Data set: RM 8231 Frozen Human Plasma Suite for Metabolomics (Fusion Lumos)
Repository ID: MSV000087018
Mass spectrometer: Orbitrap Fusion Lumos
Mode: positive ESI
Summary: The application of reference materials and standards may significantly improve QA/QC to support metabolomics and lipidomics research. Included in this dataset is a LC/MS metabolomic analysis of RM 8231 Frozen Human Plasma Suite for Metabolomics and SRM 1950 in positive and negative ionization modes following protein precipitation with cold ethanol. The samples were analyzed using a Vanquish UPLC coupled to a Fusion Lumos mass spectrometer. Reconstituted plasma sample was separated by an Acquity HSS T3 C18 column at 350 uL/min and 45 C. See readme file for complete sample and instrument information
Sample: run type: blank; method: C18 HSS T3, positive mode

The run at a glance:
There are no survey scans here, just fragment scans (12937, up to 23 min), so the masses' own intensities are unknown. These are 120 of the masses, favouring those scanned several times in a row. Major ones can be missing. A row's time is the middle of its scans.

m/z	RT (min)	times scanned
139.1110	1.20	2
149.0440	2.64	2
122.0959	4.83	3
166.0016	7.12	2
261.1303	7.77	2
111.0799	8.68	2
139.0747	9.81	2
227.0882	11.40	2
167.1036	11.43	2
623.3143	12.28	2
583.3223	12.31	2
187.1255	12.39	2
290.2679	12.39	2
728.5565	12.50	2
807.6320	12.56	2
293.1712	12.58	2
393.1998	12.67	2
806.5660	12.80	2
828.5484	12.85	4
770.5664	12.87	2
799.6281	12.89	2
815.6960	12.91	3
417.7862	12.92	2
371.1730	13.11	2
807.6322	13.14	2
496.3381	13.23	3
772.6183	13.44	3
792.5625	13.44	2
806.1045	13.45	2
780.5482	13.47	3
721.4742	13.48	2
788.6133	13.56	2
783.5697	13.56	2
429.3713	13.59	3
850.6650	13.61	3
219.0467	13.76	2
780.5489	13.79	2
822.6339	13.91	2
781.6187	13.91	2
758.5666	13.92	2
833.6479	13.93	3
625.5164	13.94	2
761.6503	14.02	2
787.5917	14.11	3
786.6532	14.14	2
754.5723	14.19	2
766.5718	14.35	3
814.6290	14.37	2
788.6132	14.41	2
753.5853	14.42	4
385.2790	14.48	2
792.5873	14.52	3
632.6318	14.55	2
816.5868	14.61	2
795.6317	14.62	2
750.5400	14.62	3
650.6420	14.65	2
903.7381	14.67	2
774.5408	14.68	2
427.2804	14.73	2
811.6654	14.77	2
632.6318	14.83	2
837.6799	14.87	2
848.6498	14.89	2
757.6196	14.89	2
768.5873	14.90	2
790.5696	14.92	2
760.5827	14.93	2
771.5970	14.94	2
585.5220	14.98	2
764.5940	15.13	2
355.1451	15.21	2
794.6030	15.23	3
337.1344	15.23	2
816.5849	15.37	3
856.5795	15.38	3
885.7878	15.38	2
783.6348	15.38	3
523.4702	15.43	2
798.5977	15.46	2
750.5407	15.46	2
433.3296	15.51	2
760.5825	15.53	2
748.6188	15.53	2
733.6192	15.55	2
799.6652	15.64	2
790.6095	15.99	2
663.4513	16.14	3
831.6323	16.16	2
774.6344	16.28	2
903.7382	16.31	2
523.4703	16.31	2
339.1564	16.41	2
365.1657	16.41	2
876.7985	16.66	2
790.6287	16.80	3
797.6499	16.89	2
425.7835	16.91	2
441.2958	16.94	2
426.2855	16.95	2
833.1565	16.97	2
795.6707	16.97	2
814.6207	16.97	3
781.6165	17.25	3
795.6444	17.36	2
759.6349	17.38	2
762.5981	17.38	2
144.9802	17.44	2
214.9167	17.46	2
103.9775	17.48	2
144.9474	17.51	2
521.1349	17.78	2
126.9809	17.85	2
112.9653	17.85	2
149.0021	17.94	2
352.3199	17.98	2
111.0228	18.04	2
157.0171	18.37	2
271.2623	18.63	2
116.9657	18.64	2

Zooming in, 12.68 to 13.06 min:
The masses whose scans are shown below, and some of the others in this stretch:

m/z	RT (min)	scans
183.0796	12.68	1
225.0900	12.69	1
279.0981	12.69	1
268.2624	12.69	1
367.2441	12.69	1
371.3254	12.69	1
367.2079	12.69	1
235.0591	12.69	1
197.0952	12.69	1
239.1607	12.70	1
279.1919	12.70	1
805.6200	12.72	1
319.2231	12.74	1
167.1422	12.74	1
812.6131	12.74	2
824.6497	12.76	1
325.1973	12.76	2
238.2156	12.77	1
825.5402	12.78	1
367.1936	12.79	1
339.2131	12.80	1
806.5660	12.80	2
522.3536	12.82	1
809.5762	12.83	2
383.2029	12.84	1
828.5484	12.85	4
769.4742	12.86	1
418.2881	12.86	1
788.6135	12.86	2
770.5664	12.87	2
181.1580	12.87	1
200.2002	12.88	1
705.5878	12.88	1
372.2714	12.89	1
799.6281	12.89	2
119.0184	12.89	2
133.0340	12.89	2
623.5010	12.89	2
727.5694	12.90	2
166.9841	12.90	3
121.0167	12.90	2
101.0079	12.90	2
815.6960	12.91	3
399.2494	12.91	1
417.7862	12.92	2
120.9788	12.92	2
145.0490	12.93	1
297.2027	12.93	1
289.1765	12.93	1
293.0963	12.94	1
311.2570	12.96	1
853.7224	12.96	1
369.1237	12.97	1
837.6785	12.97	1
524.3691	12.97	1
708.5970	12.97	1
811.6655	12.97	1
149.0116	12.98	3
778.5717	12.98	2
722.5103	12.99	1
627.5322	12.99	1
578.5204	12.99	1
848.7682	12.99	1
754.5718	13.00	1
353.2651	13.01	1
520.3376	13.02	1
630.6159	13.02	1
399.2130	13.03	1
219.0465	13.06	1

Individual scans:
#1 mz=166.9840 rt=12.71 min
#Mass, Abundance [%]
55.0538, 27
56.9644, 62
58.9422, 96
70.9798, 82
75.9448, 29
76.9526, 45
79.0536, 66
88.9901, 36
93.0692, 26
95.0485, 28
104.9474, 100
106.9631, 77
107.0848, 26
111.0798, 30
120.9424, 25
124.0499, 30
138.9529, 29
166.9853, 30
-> Likely inorganic or metal-containing ion.

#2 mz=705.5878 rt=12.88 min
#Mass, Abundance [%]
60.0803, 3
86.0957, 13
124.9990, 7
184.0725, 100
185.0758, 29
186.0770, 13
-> Fragments are those of a sphingomyelin. Mass fits SM 34:0;O2, C39H81N2O6P, as [M+H]+.
Peak formulas, by exact mass:
m/z 86.0957 C5H12N+
m/z 124.9990 C2H6O4P+
m/z 184.0725 C5H15NO4P+

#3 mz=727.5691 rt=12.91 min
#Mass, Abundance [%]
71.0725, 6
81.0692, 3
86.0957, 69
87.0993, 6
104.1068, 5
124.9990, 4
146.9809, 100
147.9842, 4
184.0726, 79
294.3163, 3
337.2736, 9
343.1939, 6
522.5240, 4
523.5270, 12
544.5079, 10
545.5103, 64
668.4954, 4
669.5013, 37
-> Comes out with scan 2, and together they fit one molecule, C39H81N2O6P, as [M+H]+ there and [M+Na]+ here. So this ion is probably C39H81N2NaO6P+.
Peak formulas, by exact mass:
m/z 86.0957 C5H12N+
m/z 104.1068 C5H14NO+
m/z 146.9809 C2H5NaO4P+
m/z 668.4954 C36H72NNaO6P+

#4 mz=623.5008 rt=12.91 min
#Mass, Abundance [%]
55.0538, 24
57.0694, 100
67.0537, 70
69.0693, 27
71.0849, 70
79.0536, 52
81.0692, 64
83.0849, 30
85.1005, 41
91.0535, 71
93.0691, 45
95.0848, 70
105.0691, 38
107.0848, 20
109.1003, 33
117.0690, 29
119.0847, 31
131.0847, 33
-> Best ion formula, uncertain: C41H67O4+.
Peak formulas, by exact mass:
m/z 55.0538 C4H7+
m/z 57.0694 C4H9+
m/z 67.0537 C5H7+
m/z 69.0693 C5H9+
m/z 71.0849 C5H11+
m/z 79.0536 C6H7+
m/z 81.0692 C6H9+
m/z 83.0849 C6H11+
m/z 85.1005 C6H13+
m/z 91.0535 C7H7+
m/z 93.0691 C7H9+
m/z 95.0848 C7H11+
m/z 105.0691 C8H9+
m/z 107.0848 C8H11+
m/z 109.1003 C8H13+
m/z 117.0690 C9H9+
m/z 119.0847 C9H11+
m/z 131.0847 C10H11+

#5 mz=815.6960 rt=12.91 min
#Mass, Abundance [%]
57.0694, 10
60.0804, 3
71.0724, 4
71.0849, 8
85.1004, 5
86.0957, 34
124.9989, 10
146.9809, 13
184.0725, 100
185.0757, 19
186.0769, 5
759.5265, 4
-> Lipid SM 42:1;O2 (C47H95N2O6P, [M+H]+); chains and positions are not fixed.
Peak formulas, by exact mass:
m/z 57.0694 C4H9+
m/z 71.0849 C5H11+
m/z 85.1004 C6H13+
m/z 86.0957 C5H12N+
m/z 124.9989 C2H6O4P+
m/z 184.0725 C5H15NO4P+

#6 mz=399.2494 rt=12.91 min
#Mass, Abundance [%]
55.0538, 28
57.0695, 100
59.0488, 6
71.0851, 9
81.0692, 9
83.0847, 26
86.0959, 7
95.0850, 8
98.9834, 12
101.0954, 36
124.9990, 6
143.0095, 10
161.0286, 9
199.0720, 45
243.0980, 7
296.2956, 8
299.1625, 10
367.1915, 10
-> Putatively Tri(butoxyethyl)phosphate (C18H39O7P, [M+H]+): CCCCOCCOP(=O)(OCCOCCCC)OCCOCCCC Isomers are not excluded. Compound class: Organic acids and derivatives > Organic phosphoric acids and derivatives.
Peak formulas, by exact mass:
m/z 55.0538 C4H7+
m/z 57.0695 C4H9+
m/z 59.0488 C3H7O+
m/z 83.0847 C6H11+
m/z 98.9834 H4O4P+
m/z 101.0954 C6H13O+
m/z 124.9990 C2H6O4P+
m/z 143.0095 C2H8O5P+
m/z 199.0720 C6H16O5P+
m/z 243.0980 C8H20O6P+

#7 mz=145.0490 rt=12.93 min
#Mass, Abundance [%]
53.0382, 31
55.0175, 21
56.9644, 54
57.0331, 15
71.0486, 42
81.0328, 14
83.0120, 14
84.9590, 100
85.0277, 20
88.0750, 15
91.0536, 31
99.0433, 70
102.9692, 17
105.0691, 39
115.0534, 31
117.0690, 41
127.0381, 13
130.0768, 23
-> The ion is C6H9O4+. Some main peaks are unassigned, so the spectrum may be mixed.

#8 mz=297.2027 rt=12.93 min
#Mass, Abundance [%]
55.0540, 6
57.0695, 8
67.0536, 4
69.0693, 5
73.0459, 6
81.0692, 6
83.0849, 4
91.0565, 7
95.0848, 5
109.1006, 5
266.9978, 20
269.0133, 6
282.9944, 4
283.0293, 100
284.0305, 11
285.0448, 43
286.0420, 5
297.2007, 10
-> Ion C15H30NaO4+, likely [M+Na]+ of C15H30O4; structure open. Some main peaks are unassigned, so the spectrum may be mixed.

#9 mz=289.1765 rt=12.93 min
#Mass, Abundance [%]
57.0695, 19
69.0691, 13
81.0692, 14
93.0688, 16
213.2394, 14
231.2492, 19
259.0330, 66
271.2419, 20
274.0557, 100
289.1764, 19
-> By mass alone: 93.0688 C7H9+, 81.0692 C6H9+, 69.0691 C5H9+, 57.0695 C4H9+. No formula scored well. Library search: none.

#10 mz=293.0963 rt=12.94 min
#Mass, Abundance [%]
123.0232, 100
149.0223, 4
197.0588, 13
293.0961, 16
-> Ion C19H14FO2+, likely [M+H]+ of C19H13FO2; structure open. Likely class: Benzene and substituted derivatives.
Peak formulas, by exact mass:
m/z 123.0232 C7H4FO+
m/z 197.0588 C13H9O2+
m/z 293.0961 precursor
Ranked candidates for C19H13FO2 [M+H]+:
(2-fluorophenyl)-(4-phenoxyphenyl)methanone, O=C(c1ccc(Oc2ccccc2)cc1)c1ccccc1F: 13%
(4-fluorophenyl)-(4-phenoxyphenyl)methanone, O=C(c1ccc(F)cc1)c1ccc(Oc2ccccc2)cc1: 5%
not listed: 82%

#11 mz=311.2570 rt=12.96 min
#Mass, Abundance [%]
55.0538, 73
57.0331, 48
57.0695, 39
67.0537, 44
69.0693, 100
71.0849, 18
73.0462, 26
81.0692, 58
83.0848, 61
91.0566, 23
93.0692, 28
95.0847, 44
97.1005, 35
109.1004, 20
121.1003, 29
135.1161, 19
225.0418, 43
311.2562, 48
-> Ion C19H35O3+, likely [M+H-H2O]+ of C19H36O4; structure open. Likely class: Glycerolipids.
Peak formulas, by exact mass:
m/z 55.0538 C4H7+
m/z 57.0331 C3H5O+
m/z 57.0695 C4H9+
m/z 67.0537 C5H7+
m/z 69.0693 C5H9+
m/z 71.0849 C5H11+
m/z 81.0692 C6H9+
m/z 83.0848 C6H11+
m/z 93.0692 C7H9+
m/z 95.0847 C7H11+
m/z 97.1005 C7H13+
m/z 109.1004 C8H13+
m/z 121.1003 C9H13+
m/z 135.1161 C10H15+
m/z 311.2562 precursor

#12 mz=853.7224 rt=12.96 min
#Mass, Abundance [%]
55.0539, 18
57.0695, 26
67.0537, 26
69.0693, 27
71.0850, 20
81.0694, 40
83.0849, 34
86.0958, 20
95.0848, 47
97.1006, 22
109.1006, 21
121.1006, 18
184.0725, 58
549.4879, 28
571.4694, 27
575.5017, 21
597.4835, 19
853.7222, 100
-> By mass alone: 121.1006 C9H13+, 109.1006 C8H13+, 97.1006 C7H13+, 95.0848 C7H11+, 86.0958 C5H12N+, 83.0849 C6H11+, 81.0694 C6H9+, 71.0850 C5H11+, 69.0693 C5H9+, 67.0537 C5H7+, 57.0695 C4H9+, 55.0539 C4H7+. No formula scored well. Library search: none.

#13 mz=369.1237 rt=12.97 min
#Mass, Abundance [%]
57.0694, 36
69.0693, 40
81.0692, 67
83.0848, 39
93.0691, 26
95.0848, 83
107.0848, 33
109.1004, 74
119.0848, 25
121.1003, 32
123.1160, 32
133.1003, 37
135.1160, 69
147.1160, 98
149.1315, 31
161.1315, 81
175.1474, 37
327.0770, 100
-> By mass alone: 161.1315 C12H17+, 149.1315 C11H17+, 147.1160 C11H15+, 135.1160 C10H15+, 133.1003 C10H13+, 123.1160 C9H15+, 121.1003 C9H13+, 119.0848 C9H11+, 109.1004 C8H13+, 107.0848 C8H11+, 95.0848 C7H11+, 93.0691 C7H9+, 83.0848 C6H11+, 81.0692 C6H9+, 69.0693 C5H9+, 57.0694 C4H9+. No formula scored well. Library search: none.

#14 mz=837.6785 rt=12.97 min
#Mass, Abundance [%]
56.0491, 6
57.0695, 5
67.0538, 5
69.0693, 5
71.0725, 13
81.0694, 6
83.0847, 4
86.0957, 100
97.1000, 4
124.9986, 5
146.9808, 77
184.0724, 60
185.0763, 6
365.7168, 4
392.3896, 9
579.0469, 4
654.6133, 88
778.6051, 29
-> Appears at about the same time as scan 5, and together they fit one molecule, C47H95N2O6P, as [M+H]+ there and [M+Na]+ here. Likely the lipid SM 42:1;O2 (C47H95N2O6P, [M+Na]+).
Peak formulas, by exact mass:
m/z 56.0491 C3H6N+
m/z 57.0695 C4H9+
m/z 67.0538 C5H7+
m/z 69.0693 C5H9+
m/z 81.0694 C6H9+
m/z 86.0957 C5H12N+
m/z 146.9808 C2H5NaO4P+
m/z 778.6051 C44H86NNaO6P+

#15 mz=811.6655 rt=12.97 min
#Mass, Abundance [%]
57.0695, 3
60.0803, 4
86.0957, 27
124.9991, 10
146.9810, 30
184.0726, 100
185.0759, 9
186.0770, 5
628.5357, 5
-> Likely the lipid SM 42:3;O2 (C47H91N2O6P, [M+H]+).
Peak formulas, by exact mass:
m/z 86.0957 C5H12N+
m/z 124.9991 C2H6O4P+
m/z 184.0726 C5H15NO4P+

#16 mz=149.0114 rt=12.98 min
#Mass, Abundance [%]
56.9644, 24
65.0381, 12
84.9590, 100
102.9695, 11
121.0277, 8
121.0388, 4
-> Reads as calcium adduct ion (CaC3H9O4+). A better scan would help confirm this.

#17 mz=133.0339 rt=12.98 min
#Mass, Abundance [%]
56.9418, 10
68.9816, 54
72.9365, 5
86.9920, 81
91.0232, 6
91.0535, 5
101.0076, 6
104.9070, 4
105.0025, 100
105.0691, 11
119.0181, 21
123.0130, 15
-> Reads as magnesium adduct ion (MgC3H9O4+).

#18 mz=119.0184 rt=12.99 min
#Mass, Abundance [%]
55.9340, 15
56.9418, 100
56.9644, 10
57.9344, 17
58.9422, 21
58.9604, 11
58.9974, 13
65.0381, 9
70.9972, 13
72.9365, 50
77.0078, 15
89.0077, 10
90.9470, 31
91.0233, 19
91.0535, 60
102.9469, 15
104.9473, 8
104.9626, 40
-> Likely inorganic or metal-containing ion. A better scan would help confirm this.

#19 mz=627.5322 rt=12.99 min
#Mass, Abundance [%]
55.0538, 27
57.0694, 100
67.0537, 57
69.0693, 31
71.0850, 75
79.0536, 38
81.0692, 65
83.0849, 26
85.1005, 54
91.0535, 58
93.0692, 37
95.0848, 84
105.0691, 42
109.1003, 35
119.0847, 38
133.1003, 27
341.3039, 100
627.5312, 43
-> Best ion formula, uncertain: C41H71O4+.
Peak formulas, by exact mass:
m/z 55.0538 C4H7+
m/z 57.0694 C4H9+
m/z 67.0537 C5H7+
m/z 69.0693 C5H9+
m/z 71.0850 C5H11+
m/z 79.0536 C6H7+
m/z 81.0692 C6H9+
m/z 83.0849 C6H11+
m/z 85.1005 C6H13+
m/z 91.0535 C7H7+
m/z 93.0692 C7H9+
m/z 95.0848 C7H11+
m/z 105.0691 C8H9+
m/z 109.1003 C8H13+
m/z 119.0847 C9H11+
m/z 133.1003 C10H13+
m/z 627.5312 precursor

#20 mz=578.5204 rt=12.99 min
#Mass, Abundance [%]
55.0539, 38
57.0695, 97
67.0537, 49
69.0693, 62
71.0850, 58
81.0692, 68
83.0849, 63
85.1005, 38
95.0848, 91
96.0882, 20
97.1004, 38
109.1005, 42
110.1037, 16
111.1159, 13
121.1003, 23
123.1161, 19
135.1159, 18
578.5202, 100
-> Best ion formula, uncertain: C37H69O4+.

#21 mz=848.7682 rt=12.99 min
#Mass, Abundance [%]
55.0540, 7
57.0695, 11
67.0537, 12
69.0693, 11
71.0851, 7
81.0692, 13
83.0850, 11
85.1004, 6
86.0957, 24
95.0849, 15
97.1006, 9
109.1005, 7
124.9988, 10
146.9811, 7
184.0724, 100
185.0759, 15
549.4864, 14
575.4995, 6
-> By mass alone: 109.1005 C8H13+, 97.1006 C7H13+, 95.0849 C7H11+, 86.0957 C5H12N+, 85.1004 C6H13+, 83.0850 C6H11+, 81.0692 C6H9+, 71.0851 C5H11+, 69.0693 C5H9+, 67.0537 C5H7+, 57.0695 C4H9+, 55.0540 C4H7+. No formula scored well. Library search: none.

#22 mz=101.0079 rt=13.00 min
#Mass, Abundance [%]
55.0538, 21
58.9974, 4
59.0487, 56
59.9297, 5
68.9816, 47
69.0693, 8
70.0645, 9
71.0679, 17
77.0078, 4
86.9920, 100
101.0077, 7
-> Reads as magnesium adduct ion (MgC2H5O3+).

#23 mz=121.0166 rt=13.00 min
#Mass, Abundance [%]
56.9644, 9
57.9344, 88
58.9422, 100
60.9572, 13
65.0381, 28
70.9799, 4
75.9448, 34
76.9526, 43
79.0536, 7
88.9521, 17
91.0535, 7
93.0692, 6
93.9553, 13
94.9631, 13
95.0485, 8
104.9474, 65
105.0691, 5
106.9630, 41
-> Likely inorganic or metal-containing ion.

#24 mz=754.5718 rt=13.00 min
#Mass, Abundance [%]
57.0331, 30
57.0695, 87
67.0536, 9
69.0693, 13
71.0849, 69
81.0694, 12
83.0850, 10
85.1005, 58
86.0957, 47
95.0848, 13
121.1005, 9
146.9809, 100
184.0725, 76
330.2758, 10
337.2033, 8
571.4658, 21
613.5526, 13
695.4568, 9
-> The ion is C43H81NO7P+. Likely class: Glycerophospholipids. A better scan would help confirm this.
Peak formulas, by exact mass:
m/z 57.0331 C3H5O+
m/z 57.0695 C4H9+
m/z 67.0536 C5H7+
m/z 69.0693 C5H9+
m/z 71.0849 C5H11+
m/z 81.0694 C6H9+
m/z 83.0850 C6H11+
m/z 85.1005 C6H13+
m/z 86.0957 C5H12N+
m/z 95.0848 C7H11+
m/z 121.1005 C9H13+
m/z 184.0725 C5H15NO4P+
m/z 330.2758 C22H36NO+
m/z 613.5526 C41H73O3+

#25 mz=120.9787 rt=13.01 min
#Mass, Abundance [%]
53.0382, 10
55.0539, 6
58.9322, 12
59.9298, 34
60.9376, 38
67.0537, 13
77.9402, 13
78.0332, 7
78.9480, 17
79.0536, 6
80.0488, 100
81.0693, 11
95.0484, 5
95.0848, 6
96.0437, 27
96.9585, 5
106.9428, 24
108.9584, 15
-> Likely inorganic or metal-containing ion. A better scan would help confirm this.

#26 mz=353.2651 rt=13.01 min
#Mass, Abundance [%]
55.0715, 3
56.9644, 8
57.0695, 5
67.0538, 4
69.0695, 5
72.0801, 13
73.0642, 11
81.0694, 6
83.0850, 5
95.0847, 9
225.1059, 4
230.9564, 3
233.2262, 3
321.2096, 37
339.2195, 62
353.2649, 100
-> By mass alone: 95.0847 C7H11+, 83.0850 C6H11+, 81.0694 C6H9+, 73.0642 C4H9O+, 72.0801 C4H10N+, 69.0695 C5H9+, 67.0538 C5H7+, 57.0695 C4H9+. No formula scored well. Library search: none.

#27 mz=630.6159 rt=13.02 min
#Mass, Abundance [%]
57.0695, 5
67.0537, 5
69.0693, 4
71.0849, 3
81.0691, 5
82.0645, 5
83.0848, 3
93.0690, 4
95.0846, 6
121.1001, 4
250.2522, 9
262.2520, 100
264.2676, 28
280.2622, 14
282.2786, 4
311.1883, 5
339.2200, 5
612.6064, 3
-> Ion C42H80NO2+, likely [M+H-H2O]+ of C42H81NO3; structure open.
Peak formulas, by exact mass:
m/z 57.0695 C4H9+
m/z 67.0537 C5H7+
m/z 69.0693 C5H9+
m/z 81.0691 C6H9+
m/z 82.0645 C5H8N+
m/z 95.0846 C7H11+
m/z 262.2520 C18H32N+
m/z 264.2676 C18H34N+
m/z 280.2622 C18H34NO+

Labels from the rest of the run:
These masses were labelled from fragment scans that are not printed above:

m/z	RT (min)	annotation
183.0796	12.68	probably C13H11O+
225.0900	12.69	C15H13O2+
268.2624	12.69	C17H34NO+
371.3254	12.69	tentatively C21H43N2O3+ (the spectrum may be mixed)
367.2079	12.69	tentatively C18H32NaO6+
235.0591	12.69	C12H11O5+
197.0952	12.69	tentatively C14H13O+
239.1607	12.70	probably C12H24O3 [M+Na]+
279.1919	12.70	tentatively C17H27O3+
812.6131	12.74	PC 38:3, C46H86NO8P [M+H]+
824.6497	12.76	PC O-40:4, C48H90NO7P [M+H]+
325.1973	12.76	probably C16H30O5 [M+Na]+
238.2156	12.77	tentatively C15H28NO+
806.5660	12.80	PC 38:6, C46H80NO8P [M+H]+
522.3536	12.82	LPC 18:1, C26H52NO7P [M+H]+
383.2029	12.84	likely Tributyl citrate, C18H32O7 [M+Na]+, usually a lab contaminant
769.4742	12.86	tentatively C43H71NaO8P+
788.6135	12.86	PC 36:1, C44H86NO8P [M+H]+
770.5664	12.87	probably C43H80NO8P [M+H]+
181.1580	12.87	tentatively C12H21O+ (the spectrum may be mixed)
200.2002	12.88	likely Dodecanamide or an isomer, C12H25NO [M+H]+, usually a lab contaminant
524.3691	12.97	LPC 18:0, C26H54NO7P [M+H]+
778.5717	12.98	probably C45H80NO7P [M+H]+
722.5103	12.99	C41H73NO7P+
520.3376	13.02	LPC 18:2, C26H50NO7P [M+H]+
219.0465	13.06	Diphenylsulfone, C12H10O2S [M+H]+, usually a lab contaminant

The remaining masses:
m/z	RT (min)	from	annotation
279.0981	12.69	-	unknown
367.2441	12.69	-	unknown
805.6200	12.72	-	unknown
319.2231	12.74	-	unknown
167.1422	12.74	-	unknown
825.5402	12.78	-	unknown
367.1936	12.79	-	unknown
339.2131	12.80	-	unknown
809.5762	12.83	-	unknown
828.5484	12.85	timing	probably [M+Na]+ of the molecule that gives 806.5660 (PC 38:6)
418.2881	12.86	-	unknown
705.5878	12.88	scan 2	SM 34:0;O2, C39H81N2O6P [M+H]+
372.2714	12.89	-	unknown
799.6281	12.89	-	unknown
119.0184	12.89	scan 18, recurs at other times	probably an inorganic or metal-containing ion (perhaps background, or a peak's tail)
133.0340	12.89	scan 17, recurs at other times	probably a magnesium adduct ion (perhaps background, or a peak's tail)
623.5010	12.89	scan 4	tentatively C41H67O4+
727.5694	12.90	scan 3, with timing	probably [M+Na]+ of the molecule that gives 705.5878 (SM 34:0;O2)
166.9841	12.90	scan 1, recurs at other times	probably an inorganic or metal-containing ion (perhaps background, or a peak's tail)
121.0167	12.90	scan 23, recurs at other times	probably an inorganic or metal-containing ion (perhaps background, or a peak's tail)
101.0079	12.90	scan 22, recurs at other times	probably a magnesium adduct ion (perhaps background, or a peak's tail)
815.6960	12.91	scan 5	SM 42:1;O2, C47H95N2O6P [M+H]+
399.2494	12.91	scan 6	putatively Tri(butoxyethyl)phosphate, C18H39O7P [M+H]+, usually a lab contaminant
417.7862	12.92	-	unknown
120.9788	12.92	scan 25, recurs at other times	probably an inorganic or metal-containing ion (perhaps background, or a peak's tail)
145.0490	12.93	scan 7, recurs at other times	probably C6H9O4+ (the spectrum may be mixed) (perhaps background, or a peak's tail)
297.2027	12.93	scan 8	probably C15H30O4 [M+Na]+ (the spectrum may be mixed)
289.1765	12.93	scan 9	unknown
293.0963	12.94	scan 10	probably C19H13FO2 [M+H]+
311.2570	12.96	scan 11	probably C19H36O4 [M+H-H2O]+
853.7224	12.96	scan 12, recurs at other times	unknown (perhaps background, or a peak's tail)
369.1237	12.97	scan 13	unknown
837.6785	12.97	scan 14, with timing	probably [M+Na]+ of the molecule that gives 815.6960 (SM 42:1;O2)
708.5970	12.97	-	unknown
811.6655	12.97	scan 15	likely SM 42:3;O2, C47H91N2O6P [M+H]+
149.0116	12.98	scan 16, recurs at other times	probably a calcium adduct ion (perhaps background, or a peak's tail)
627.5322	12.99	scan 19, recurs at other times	tentatively C41H71O4+ (perhaps background, or a peak's tail)
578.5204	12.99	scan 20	perhaps an isotope peak of C37H69O4+
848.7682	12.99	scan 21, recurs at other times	unknown (perhaps background, or a peak's tail)
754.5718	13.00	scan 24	probably C43H81NO7P+
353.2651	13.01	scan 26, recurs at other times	unknown (perhaps background, or a peak's tail)
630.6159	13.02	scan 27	probably C42H81NO3 [M+H-H2O]+
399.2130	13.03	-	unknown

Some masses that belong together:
- At 12.80 min, 2 masses probably come from one molecule, PC 38:6 (C46H80NO8P): 806.5660 [M+H]+ and 828.5484 [M+Na]+.
- At 12.88 min, 2 masses probably come from one molecule, SM 34:0;O2 (C39H81N2O6P): 705.5878 [M+H]+ and 727.5694 [M+Na]+.
- At 12.91 min, 2 masses probably come from one molecule, SM 42:1;O2 (C47H95N2O6P): 815.6960 [M+H]+ and 837.6785 [M+Na]+.